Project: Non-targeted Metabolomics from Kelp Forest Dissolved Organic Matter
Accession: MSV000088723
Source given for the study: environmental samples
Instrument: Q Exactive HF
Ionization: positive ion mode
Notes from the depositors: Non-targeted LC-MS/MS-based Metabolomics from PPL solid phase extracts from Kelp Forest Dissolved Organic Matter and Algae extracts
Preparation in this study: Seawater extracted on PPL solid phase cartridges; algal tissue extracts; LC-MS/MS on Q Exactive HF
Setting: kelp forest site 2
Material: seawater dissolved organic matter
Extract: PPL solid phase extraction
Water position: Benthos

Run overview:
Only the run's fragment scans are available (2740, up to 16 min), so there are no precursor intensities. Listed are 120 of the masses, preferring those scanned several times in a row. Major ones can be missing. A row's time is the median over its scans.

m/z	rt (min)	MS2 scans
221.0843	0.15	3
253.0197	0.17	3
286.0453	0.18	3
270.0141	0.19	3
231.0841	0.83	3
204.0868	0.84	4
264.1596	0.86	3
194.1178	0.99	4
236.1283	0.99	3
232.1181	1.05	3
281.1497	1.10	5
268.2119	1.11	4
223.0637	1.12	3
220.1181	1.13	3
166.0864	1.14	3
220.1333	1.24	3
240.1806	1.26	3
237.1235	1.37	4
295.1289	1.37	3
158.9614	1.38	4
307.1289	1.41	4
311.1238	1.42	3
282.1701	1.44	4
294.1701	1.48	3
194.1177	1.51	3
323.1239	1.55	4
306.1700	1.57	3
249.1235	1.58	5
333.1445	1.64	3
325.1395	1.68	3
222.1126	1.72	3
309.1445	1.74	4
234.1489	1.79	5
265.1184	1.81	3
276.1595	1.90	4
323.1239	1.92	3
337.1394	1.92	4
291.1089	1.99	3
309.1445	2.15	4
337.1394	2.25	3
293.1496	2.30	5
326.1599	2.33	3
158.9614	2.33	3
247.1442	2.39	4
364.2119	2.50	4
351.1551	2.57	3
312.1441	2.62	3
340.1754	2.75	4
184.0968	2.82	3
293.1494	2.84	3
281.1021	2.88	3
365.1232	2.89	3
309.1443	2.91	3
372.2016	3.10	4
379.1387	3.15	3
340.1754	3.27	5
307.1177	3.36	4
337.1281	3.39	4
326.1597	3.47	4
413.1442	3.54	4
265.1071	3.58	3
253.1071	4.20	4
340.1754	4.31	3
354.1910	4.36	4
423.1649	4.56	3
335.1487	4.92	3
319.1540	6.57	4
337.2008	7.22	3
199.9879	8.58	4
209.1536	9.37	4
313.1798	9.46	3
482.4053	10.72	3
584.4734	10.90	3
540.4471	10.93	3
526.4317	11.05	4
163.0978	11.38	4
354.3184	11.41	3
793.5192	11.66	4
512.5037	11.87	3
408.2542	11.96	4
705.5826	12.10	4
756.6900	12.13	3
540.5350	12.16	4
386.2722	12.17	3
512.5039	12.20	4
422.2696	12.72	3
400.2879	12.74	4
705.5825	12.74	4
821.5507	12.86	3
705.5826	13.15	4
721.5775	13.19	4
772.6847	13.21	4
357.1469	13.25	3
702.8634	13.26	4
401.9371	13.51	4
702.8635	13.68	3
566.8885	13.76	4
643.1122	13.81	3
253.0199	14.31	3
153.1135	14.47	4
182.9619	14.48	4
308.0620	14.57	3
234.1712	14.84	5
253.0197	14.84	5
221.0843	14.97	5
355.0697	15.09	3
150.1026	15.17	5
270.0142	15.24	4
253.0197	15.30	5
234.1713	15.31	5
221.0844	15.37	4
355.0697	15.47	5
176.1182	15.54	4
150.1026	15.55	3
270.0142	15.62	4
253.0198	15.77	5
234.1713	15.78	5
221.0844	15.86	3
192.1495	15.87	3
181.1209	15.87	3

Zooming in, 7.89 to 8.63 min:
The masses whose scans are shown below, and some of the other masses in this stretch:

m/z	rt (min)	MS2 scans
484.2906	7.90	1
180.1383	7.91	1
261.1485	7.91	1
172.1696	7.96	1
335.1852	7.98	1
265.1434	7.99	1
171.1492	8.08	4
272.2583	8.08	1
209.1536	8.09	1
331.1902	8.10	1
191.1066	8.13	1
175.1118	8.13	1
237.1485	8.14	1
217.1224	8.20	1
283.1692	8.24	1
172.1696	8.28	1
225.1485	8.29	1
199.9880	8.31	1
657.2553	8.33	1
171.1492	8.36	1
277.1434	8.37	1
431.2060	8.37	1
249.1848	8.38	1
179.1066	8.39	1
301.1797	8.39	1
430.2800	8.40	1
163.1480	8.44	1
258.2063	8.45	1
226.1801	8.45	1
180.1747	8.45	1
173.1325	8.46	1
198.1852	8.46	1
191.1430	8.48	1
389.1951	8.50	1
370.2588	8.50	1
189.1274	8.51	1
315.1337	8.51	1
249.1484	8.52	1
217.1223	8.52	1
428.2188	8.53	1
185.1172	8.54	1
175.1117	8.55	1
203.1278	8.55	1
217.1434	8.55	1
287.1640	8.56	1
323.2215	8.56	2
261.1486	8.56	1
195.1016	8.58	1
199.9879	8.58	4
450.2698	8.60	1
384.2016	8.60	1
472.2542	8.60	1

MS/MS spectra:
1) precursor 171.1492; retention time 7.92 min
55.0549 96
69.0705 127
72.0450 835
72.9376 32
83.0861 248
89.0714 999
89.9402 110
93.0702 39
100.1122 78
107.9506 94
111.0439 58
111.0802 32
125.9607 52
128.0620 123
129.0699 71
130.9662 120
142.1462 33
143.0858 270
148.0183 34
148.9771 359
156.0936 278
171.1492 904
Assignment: Tentatively 3-Cyclohexyl-1,1-dimethylurea, CN(C)C(=O)NC1CCCCC1 (C9H18N2O, [M+H]+). Confidence 0.54.
Fragment ions:
- 55.0549 = C4H7+
- 69.0705 = C5H9+
- 72.0450 = C3H6NO+ (loss of C6H13N)
- 83.0861 = C6H11+ (loss of C3H8N2O)
- 89.0714 = C3H9N2O+ (loss of C6H10)
- 100.1122 = C6H14N+ (loss of C3H5NO)
- 171.1492 = precursor
Ranked candidates for C9H18N2O [M+H]+:
- 3-Cyclohexyl-1,1-dimethylurea, CN(C)C(=O)NC1CCCCC1 0.54
- other 0.46

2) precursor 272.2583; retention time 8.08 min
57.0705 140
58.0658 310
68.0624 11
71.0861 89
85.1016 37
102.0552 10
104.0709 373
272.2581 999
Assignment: [M+H]+ of C16H33NO2; probably 2-(Dodecyldimethylammonio)acetate, CCCCCCCCCCCC[N+](C)(C)CC(=O)[O-] or a near isomer. Confidence 0.82. Class: Carboxylic acids and derivatives.
Fragment ions:
- 57.0705 = C4H9+
- 58.0658 = C3H8N+
- 71.0861 = C5H11+
- 85.1016 = C6H13+
- 104.0709 = C4H10NO2+
- 272.2581 = precursor

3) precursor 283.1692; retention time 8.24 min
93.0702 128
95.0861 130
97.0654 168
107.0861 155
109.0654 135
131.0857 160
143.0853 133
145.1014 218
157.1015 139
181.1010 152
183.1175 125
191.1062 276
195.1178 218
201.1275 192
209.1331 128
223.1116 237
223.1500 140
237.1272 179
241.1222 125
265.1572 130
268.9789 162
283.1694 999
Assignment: The ion is C19H23O2+. Confidence 1.00.
Fragment ions:
- 93.0702 = C7H9+
- 95.0861 = C7H11+
- 97.0654 = C6H9O+
- 107.0861 = C8H11+
- 109.0654 = C7H9O+
- 131.0857 = C10H11+
- 143.0853 = C11H11+
- 145.1014 = C11H13+
- 157.1015 = C12H13+
- 181.1010 = C14H13+
- 183.1175 = C14H15+
- 191.1062 = C12H15O2+ (loss of C7H8)
- 195.1178 = C15H15+ (loss of C4H8O2)
- 201.1275 = C14H17O+ (loss of C5H6O)
- 209.1331 = C16H17+ (loss of C3H6O2)
- 223.1116 = C16H15O+ (loss of C3H8O)
- 237.1272 = C17H17O+ (loss of C2H6O)
- 241.1222 = C16H17O2+ (loss of C3H6)
- 283.1694 = precursor

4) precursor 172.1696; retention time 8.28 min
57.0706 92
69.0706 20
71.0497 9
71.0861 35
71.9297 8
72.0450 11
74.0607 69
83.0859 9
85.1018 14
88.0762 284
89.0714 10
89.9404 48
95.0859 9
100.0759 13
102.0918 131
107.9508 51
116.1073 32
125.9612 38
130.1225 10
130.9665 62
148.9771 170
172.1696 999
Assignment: C10H22NO+; most likely C10H21NO as [M+H]+. No structure assigned. Confidence 0.99.
Fragment ions:
- 57.0706 = C4H9+
- 69.0706 = C5H9+
- 71.0861 = C5H11+
- 74.0607 = C3H8NO+ (loss of C7H14)
- 85.1018 = C6H13+ (loss of C4H9NO)
- 88.0762 = C4H10NO+ (loss of C6H12)
- 100.0759 = C5H10NO+ (loss of C5H12)
- 102.0918 = C5H12NO+ (loss of C5H10)
- 116.1073 = C6H14NO+ (loss of C4H8)
- 172.1696 = precursor
Ranked candidates for C10H21NO [M+H]+:
- Decanamide, CCCCCCCCCC(N)=O 0.42
- other 0.58

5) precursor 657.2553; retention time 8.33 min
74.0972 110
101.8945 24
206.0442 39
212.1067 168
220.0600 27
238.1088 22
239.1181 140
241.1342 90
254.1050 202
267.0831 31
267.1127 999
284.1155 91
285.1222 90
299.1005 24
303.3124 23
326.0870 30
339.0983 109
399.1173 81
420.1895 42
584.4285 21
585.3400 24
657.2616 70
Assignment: Tentative composition C35H37N4O9+. Confidence 0.69.
Fragment ions:
- 74.0972 = C4H12N+
- 212.1067 = C14H14NO+
- 239.1181 = C15H15N2O+
- 241.1342 = C15H17N2O+
- 254.1050 = C15H14N2O2+•
- 267.1127 = C16H15N2O2+
- 339.0983 = C18H15N2O5+
- 657.2616 = precursor

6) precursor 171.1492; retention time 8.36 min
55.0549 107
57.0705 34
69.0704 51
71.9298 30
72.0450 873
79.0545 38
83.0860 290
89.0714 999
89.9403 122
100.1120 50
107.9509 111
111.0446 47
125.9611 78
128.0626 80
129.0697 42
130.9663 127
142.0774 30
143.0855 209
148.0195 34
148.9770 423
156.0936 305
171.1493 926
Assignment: Tentatively 3-Cyclohexyl-1,1-dimethylurea, CN(C)C(=O)NC1CCCCC1 (C9H18N2O, [M+H]+). Confidence 0.54.
Fragment ions:
- 55.0549 = C4H7+
- 69.0704 = C5H9+
- 72.0450 = C3H6NO+ (loss of C6H13N)
- 83.0860 = C6H11+ (loss of C3H8N2O)
- 89.0714 = C3H9N2O+ (loss of C6H10)
- 100.1120 = C6H14N+ (loss of C3H5NO)
- 171.1493 = precursor
Ranked candidates for C9H18N2O [M+H]+:
- 3-Cyclohexyl-1,1-dimethylurea, CN(C)C(=O)NC1CCCCC1 0.54
- other 0.46

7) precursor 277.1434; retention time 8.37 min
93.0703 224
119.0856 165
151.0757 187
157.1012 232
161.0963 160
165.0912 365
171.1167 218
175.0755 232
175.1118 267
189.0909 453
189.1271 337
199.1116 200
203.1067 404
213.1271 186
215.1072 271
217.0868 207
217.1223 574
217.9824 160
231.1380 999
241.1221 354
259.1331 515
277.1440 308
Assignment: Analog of Terrecyclic Acid (C=C1C(=O)CC2C3CCC(C(=O)O)C12CC3(C)C); mass difference +27.9949, +CO. That gives C16H20O4 ([M+H]+). Treat the relationship as a lead only.
Fragment ions:
- 93.0703 = C7H9+
- 119.0856 = C9H11+
- 151.0757 = C9H11O2+
- 157.1012 = C12H13+
- 161.0963 = C11H13O+
- 165.0912 = C10H13O2+
- 171.1167 = C13H15+
- 175.0755 = C11H11O2+
- 175.1118 = C12H15O+
- 189.0909 = C12H13O2+ (loss of C4H8O2)
- 189.1271 = C13H17O+ (loss of C3H4O3)
- 199.1116 = C14H15O+ (loss of C2H6O3)
- 203.1067 = C13H15O2+ (loss of C3H6O2)
- 213.1271 = C15H17O+ (loss of CH2O2 + H2O)
- 217.1223 = C14H17O2+ (loss of C2H4O2)
- 231.1380 = C15H19O2+ (loss of CH2O2)
- 241.1221 = C16H17O2+ (loss of 2 H2O)
- 259.1331 = C16H19O3+ (loss of H2O)
- 277.1440 = precursor

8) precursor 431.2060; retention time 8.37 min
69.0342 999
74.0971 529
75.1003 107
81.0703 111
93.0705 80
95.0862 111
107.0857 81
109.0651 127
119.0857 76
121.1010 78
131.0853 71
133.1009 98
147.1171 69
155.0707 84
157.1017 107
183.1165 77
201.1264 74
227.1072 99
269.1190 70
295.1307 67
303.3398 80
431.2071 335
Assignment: Tentative composition C24H31O7+. Confidence 0.81.
Fragment ions:
- 69.0342 = C4H5O+
- 81.0703 = C6H9+
- 93.0705 = C7H9+
- 95.0862 = C7H11+
- 107.0857 = C8H11+
- 109.0651 = C7H9O+
- 119.0857 = C9H11+
- 121.1010 = C9H13+
- 131.0853 = C10H11+
- 133.1009 = C10H13+
- 147.1171 = C11H15+
- 155.0707 = C8H11O3+
- 157.1017 = C12H13+
- 183.1165 = C14H15+
- 227.1072 = C15H15O2+
- 431.2071 = precursor

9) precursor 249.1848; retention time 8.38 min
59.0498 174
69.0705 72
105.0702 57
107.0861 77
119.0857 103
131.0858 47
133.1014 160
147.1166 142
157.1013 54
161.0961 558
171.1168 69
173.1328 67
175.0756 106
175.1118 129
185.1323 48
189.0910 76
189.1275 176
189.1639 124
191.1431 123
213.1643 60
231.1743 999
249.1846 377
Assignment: C16H25O2+; most likely C16H24O2 as [M+H]+. No structure assigned. Confidence 0.76.
Fragment ions:
- 59.0498 = C3H7O+
- 69.0705 = C5H9+
- 105.0702 = C8H9+
- 107.0861 = C8H11+
- 119.0857 = C9H11+
- 131.0858 = C10H11+
- 133.1014 = C10H13+
- 147.1166 = C11H15+
- 161.0961 = C11H13O+ (loss of C5H12O)
- 171.1168 = C13H15+
- 173.1328 = C13H17+ (loss of C3H8O2)
- 175.1118 = C12H15O+ (loss of C4H10O)
- 185.1323 = C14H17+
- 189.1275 = C13H17O+ (loss of C3H8O)
- 189.1639 = C14H21+ (loss of C2H4O2)
- 191.1431 = C13H19O+ (loss of C3H6O)
- 213.1643 = C16H21+ (loss of 2 H2O)
- 231.1743 = C16H23O+ (loss of H2O)
- 249.1846 = precursor

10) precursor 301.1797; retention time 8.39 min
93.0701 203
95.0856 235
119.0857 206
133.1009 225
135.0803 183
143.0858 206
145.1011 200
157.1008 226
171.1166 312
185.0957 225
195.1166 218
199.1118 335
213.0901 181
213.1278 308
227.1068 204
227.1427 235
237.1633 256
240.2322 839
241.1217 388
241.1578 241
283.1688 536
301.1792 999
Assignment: The ion is C19H25O3+. Confidence 1.00.
Fragment ions:
- 93.0701 = C7H9+
- 95.0856 = C7H11+
- 119.0857 = C9H11+
- 133.1009 = C10H13+
- 135.0803 = C9H11O+
- 143.0858 = C11H11+
- 145.1011 = C11H13+
- 157.1008 = C12H13+
- 171.1166 = C13H15+
- 185.0957 = C13H13O+
- 195.1166 = C15H15+
- 199.1118 = C14H15O+
- 213.1278 = C15H17O+ (loss of C4H8O2)
- 227.1068 = C15H15O2+ (loss of C4H10O)
- 227.1427 = C16H19O+ (loss of C3H6O2)
- 301.1792 = precursor

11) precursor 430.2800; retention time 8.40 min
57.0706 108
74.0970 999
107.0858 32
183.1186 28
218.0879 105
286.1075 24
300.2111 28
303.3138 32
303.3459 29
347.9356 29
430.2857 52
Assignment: Small ions: 74.0970 C4H12N+. Tentative formulas, best first: C22H40NO7+ 0.50. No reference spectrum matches.

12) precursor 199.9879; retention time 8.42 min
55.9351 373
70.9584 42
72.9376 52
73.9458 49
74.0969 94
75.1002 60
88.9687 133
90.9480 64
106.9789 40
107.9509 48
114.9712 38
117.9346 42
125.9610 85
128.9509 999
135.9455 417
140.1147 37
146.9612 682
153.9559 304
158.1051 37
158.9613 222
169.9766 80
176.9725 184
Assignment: Reads as inorganic or metal-containing ion. Confidence 0.80.

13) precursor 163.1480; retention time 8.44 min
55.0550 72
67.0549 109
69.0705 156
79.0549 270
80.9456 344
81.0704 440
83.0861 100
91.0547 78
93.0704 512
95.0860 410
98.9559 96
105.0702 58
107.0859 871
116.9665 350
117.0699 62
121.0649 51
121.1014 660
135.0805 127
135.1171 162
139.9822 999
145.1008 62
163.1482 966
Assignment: The ion is C12H19+. May be an in-source fragment. Confidence 0.96.
Fragment ions:
- 55.0550 = C4H7+
- 67.0549 = C5H7+ (loss of C7H12)
- 69.0705 = C5H9+ (loss of C7H10)
- 79.0549 = C6H7+ (loss of C6H12)
- 81.0704 = C6H9+ (loss of C6H10)
- 83.0861 = C6H11+ (loss of C6H8)
- 91.0547 = C7H7+ (loss of C5H12)
- 93.0704 = C7H9+ (loss of C5H10)
- 95.0860 = C7H11+ (loss of C5H8)
- 105.0702 = C8H9+ (loss of C4H10)
- 107.0859 = C8H11+ (loss of C4H8)
- 121.1014 = C9H13+ (loss of C3H6)
- 135.1171 = C10H15+ (loss of C2H4)
- 163.1482 = precursor

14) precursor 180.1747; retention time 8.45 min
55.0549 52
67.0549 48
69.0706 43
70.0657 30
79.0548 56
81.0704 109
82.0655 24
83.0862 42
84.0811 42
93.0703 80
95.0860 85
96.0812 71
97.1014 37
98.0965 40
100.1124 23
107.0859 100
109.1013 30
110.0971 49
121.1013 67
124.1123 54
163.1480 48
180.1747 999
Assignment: The ion is C12H22N+. May be an in-source fragment. Confidence 1.00.
Fragment ions:
- 55.0549 = C4H7+
- 67.0549 = C5H7+
- 69.0706 = C5H9+
- 70.0657 = C4H8N+
- 79.0548 = C6H7+
- 81.0704 = C6H9+ (loss of C6H13N)
- 82.0655 = C5H8N+ (loss of C7H14)
- 83.0862 = C6H11+ (loss of C6H11N)
- 84.0811 = C5H10N+ (loss of C7H12)
- 93.0703 = C7H9+ (loss of C5H13N)
- 95.0860 = C7H11+ (loss of C5H11N)
- 96.0812 = C6H10N+ (loss of C6H12)
- 97.1014 = C7H13+ (loss of C5H9N)
- 98.0965 = C6H12N+ (loss of C6H10)
- 100.1124 = C6H14N+ (loss of C6H8)
- 107.0859 = C8H11+ (loss of C4H11N)
- 109.1013 = C8H13+ (loss of C4H9N)
- 110.0971 = C7H12N+ (loss of C5H10)
- 121.1013 = C9H13+ (loss of C3H9N)
- 124.1123 = C8H14N+ (loss of C4H8)
- 163.1480 = C12H19+ (loss of NH3)
- 180.1747 = precursor

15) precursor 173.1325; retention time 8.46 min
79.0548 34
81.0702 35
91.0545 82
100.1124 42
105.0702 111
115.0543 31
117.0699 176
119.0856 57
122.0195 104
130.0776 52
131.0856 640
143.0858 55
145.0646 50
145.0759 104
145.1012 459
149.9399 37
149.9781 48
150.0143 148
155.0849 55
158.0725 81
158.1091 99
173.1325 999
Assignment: The ion is C13H17+. Confidence 1.00.
Fragment ions:
- 79.0548 = C6H7+ (loss of C7H10)
- 81.0702 = C6H9+ (loss of C7H8)
- 91.0545 = C7H7+ (loss of C6H10)
- 105.0702 = C8H9+ (loss of C5H8)
- 115.0543 = C9H7+ (loss of C4H10)
- 117.0699 = C9H9+ (loss of C4H8)
- 119.0856 = C9H11+ (loss of C4H6)
- 131.0856 = C10H11+ (loss of C3H6)
- 143.0858 = C11H11+ (loss of C2H6)
- 145.1012 = C11H13+ (loss of C2H4)
- 158.1091 = C12H14+•
- 173.1325 = precursor

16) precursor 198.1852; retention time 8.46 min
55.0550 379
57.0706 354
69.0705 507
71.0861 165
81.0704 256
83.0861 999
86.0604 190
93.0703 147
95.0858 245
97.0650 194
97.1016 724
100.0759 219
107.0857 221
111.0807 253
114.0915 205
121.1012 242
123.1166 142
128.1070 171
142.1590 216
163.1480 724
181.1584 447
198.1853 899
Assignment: The ion is C12H24NO+. Confidence 1.00.
Fragment ions:
- 55.0550 = C4H7+
- 57.0706 = C4H9+
- 69.0705 = C5H9+
- 71.0861 = C5H11+
- 81.0704 = C6H9+
- 83.0861 = C6H11+
- 86.0604 = C4H8NO+
- 93.0703 = C7H9+
- 95.0858 = C7H11+
- 97.0650 = C6H9O+
- 97.1016 = C7H13+
- 100.0759 = C5H10NO+ (loss of C7H14)
- 107.0857 = C8H11+
- 111.0807 = C7H11O+ (loss of C5H13N)
- 114.0915 = C6H12NO+ (loss of C6H12)
- 121.1012 = C9H13+
- 123.1166 = C9H15+ (loss of C3H9NO)
- 128.1070 = C7H14NO+ (loss of C5H10)
- 142.1590 = C9H20N+ (loss of C3H4O)
- 163.1480 = C12H19+ (loss of H2O + NH3)
- 181.1584 = C12H21O+ (loss of NH3)
- 198.1853 = precursor

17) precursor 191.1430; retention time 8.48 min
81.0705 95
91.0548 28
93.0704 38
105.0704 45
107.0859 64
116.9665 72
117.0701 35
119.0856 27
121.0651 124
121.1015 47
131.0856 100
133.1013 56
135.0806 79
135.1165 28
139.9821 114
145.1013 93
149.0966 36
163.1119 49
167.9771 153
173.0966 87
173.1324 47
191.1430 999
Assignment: The ion is C13H19O+. Confidence 0.98.
Fragment ions:
- 81.0705 = C6H9+
- 91.0548 = C7H7+
- 93.0704 = C7H9+ (loss of C6H10O)
- 105.0704 = C8H9+ (loss of C5H10O)
- 107.0859 = C8H11+ (loss of C5H8O)
- 117.0701 = C9H9+ (loss of C4H10O)
- 119.0856 = C9H11+ (loss of C4H8O)
- 121.0651 = C8H9O+ (loss of C5H10)
- 121.1015 = C9H13+ (loss of C4H6O)
- 131.0856 = C10H11+ (loss of C3H8O)
- 133.1013 = C10H13+ (loss of C3H6O)
- 135.0806 = C9H11O+ (loss of C4H8)
- 135.1165 = C10H15+ (loss of C3H4O)
- 145.1013 = C11H13+ (loss of C2H6O)
- 149.0966 = C10H13O+ (loss of C3H6)
- 163.1119 = C11H15O+ (loss of C2H4)
- 173.1324 = C13H17+ (loss of H2O)
- 191.1430 = precursor

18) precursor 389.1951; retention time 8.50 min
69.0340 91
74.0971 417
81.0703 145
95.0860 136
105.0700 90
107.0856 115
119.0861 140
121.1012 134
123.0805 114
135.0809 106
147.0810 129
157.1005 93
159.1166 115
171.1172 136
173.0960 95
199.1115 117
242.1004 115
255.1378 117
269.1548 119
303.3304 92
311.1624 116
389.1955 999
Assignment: Tentative composition C22H29O6+. Another ion of the same compound would help confirm this. Confidence 0.59.
Fragment ions:
- 69.0340 = C4H5O+
- 81.0703 = C6H9+
- 95.0860 = C7H11+
- 105.0700 = C8H9+
- 107.0856 = C8H11+
- 119.0861 = C9H11+
- 121.1012 = C9H13+
- 123.0805 = C8H11O+
- 135.0809 = C9H11O+
- 147.0810 = C10H11O+
- 159.1166 = C12H15+
- 171.1172 = C13H15+
- 173.0960 = C12H13O+
- 199.1115 = C14H15O+
- 255.1378 = C17H19O2+
- 269.1548 = C18H21O2+
- 389.1955 = precursor

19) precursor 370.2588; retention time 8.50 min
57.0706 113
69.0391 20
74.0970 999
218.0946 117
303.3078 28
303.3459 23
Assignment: The ion is C20H36NO5+. Confidence 0.98.
Fragment ions:
- 57.0706 = C4H9+
- 74.0970 = C4H12N+

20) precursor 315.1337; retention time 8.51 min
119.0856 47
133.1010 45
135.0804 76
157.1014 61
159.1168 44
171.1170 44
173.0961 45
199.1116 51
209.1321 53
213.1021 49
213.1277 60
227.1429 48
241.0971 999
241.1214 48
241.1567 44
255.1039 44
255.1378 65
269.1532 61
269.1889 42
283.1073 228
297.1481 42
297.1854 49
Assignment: C17H19N2O4+; most likely C17H18N2O4 as [M+H]+. No structure assigned. Confidence 0.89.
Fragment ions:
- 119.0856 = C9H11+
- 133.1010 = C10H13+
- 135.0804 = C9H11O+
- 157.1014 = C12H13+
- 159.1168 = C12H15+
- 171.1170 = C13H15+
- 173.0961 = C12H13O+
- 199.1116 = C14H15O+
- 209.1321 = C16H17+
- 213.1021 = C13H13N2O+
- 213.1277 = C15H17O+
- 227.1429 = C16H19O+ (loss of CN2O3)
- 241.0971 = C14H13N2O2+ (loss of C3H6O2)

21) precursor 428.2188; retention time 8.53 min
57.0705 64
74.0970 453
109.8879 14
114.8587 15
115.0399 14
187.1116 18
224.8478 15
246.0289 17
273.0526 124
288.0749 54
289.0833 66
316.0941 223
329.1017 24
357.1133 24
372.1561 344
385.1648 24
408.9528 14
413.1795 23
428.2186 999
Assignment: Precursor loses C4H8 to 372.1561. Tentative formulas, best first: C24H34N3S2+ 0.62. If right, neutral C24H33N3S2, [M+H]+. Under C24H34N3S2+: assigned ions: 372.1561 C20H26N3S2+, 316.0941 C16H18N3S2+, 289.0833 C15H17N2S2+, 273.0526 C14H13N2S2+, 74.0970 C4H12N+, 57.0705 C4H9+. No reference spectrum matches.

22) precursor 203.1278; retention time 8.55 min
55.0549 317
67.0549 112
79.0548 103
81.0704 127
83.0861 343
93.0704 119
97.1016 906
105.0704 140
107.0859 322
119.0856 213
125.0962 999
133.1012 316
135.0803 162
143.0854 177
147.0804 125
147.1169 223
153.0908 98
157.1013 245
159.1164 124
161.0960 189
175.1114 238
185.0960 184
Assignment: The ion is C10H19O4+. Confidence 1.00.
Fragment ions:
- 55.0549 = C4H7+
- 67.0549 = C5H7+
- 79.0548 = C6H7+
- 81.0704 = C6H9+
- 83.0861 = C6H11+
- 93.0704 = C7H9+
- 97.1016 = C7H13+
- 105.0704 = C8H9+
- 107.0859 = C8H11+
- 119.0856 = C9H11+
- 125.0962 = C8H13O+ (loss of C2H6O3)
- 135.0803 = C9H11O+
- 153.0908 = C9H13O2+

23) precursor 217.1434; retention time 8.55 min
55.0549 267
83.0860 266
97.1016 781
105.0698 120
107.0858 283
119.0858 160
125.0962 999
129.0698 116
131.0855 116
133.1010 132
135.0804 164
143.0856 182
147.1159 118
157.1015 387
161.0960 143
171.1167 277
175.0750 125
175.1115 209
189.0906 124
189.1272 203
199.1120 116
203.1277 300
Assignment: C11H21O4+; most likely C11H20O4 as [M+H]+. No structure assigned. Confidence 0.75.
Fragment ions:
- 55.0549 = C4H7+
- 83.0860 = C6H11+
- 97.1016 = C7H13+
- 105.0698 = C8H9+
- 107.0858 = C8H11+
- 119.0858 = C9H11+
- 125.0962 = C8H13O+ (loss of C3H8O3)
- 129.0698 = C10H9+
- 131.0855 = C10H11+
- 133.1010 = C10H13+
- 135.0804 = C9H11O+
- 203.1277 = C10H19O4+ (loss of CH2)
Ranked candidates for C11H20O4 [M+H]+:
- Dimethyl azelate, COC(=O)CCCCCCCC(=O)OC 0.17
- 10-Methoxy-10-oxodecanoic acid, COC(=O)CCCCCCCCC(=O)O 0.05
- Undecanedioic acid, O=C(O)CCCCCCCCCC(=O)O 0.05
- other 0.73

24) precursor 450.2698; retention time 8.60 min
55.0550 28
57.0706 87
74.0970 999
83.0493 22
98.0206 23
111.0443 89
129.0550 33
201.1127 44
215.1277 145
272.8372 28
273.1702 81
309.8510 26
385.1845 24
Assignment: The ion is C21H40NO9+. Confidence 0.92.
Fragment ions:
- 57.0706 = C4H9+
- 111.0443 = C6H7O2+
- 201.1127 = C10H17O4+
- 215.1277 = C11H19O4+
- 273.1702 = C14H25O5+

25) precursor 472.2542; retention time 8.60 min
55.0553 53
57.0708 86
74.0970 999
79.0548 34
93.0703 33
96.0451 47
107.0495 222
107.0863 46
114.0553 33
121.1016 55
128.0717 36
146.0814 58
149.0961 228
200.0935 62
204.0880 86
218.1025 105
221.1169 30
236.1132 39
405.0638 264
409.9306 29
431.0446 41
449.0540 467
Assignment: Small ions: 149.0961 C10H13O+, 146.0814 C6H12NO3+, 121.1016 C9H13+, 107.0495 C7H7O+, 74.0970 C4H12N+. No formula scored well. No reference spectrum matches.

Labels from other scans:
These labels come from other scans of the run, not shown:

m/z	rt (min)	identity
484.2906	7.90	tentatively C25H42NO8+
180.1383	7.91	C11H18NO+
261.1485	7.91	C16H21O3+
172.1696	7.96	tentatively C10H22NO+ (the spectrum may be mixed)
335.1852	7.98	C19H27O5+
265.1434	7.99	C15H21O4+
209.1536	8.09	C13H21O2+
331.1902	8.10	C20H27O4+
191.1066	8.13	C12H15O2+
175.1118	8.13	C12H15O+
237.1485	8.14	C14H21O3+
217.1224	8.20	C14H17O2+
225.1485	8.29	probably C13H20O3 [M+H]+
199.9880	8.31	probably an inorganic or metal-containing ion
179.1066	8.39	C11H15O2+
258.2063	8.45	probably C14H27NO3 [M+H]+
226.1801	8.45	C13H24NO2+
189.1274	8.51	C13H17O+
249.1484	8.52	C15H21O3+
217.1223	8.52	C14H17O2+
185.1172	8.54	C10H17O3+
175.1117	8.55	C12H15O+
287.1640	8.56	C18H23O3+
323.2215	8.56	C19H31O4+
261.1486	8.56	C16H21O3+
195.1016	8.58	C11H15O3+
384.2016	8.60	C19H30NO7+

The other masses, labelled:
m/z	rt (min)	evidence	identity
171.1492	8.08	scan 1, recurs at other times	tentatively 3-Cyclohexyl-1,1-dimethylurea, C9H18N2O [M+H]+ (perhaps background, or a peak's tail)
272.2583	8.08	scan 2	likely 2-(Dodecyldimethylammonio)acetate or an isomer, C16H33NO2 [M+H]+, usually a lab contaminant
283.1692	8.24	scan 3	C19H23O2+
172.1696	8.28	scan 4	probably C10H21NO [M+H]+
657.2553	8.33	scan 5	tentatively C35H37N4O9+
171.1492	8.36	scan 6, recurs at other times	tentatively 3-Cyclohexyl-1,1-dimethylurea, C9H18N2O [M+H]+ (perhaps background, or a peak's tail)
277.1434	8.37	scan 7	probably C16H20O4 [M+H]+
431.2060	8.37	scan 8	tentatively C24H31O7+
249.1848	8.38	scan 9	probably C16H24O2 [M+H]+
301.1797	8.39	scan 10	C19H25O3+
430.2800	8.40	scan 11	no label
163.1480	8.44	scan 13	C12H19+
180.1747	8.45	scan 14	C12H22N+
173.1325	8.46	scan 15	C13H17+
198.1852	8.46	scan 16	C12H24NO+
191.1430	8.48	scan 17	C13H19O+
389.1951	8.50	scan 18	tentatively C22H29O6+
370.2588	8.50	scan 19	C20H36NO5+
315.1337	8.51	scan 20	probably C17H18N2O4 [M+H]+
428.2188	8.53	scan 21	no label
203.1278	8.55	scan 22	C10H19O4+
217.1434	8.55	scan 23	probably C11H20O4 [M+H]+
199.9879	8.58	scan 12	probably an inorganic or metal-containing ion
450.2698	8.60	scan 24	C21H40NO9+
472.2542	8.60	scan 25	no label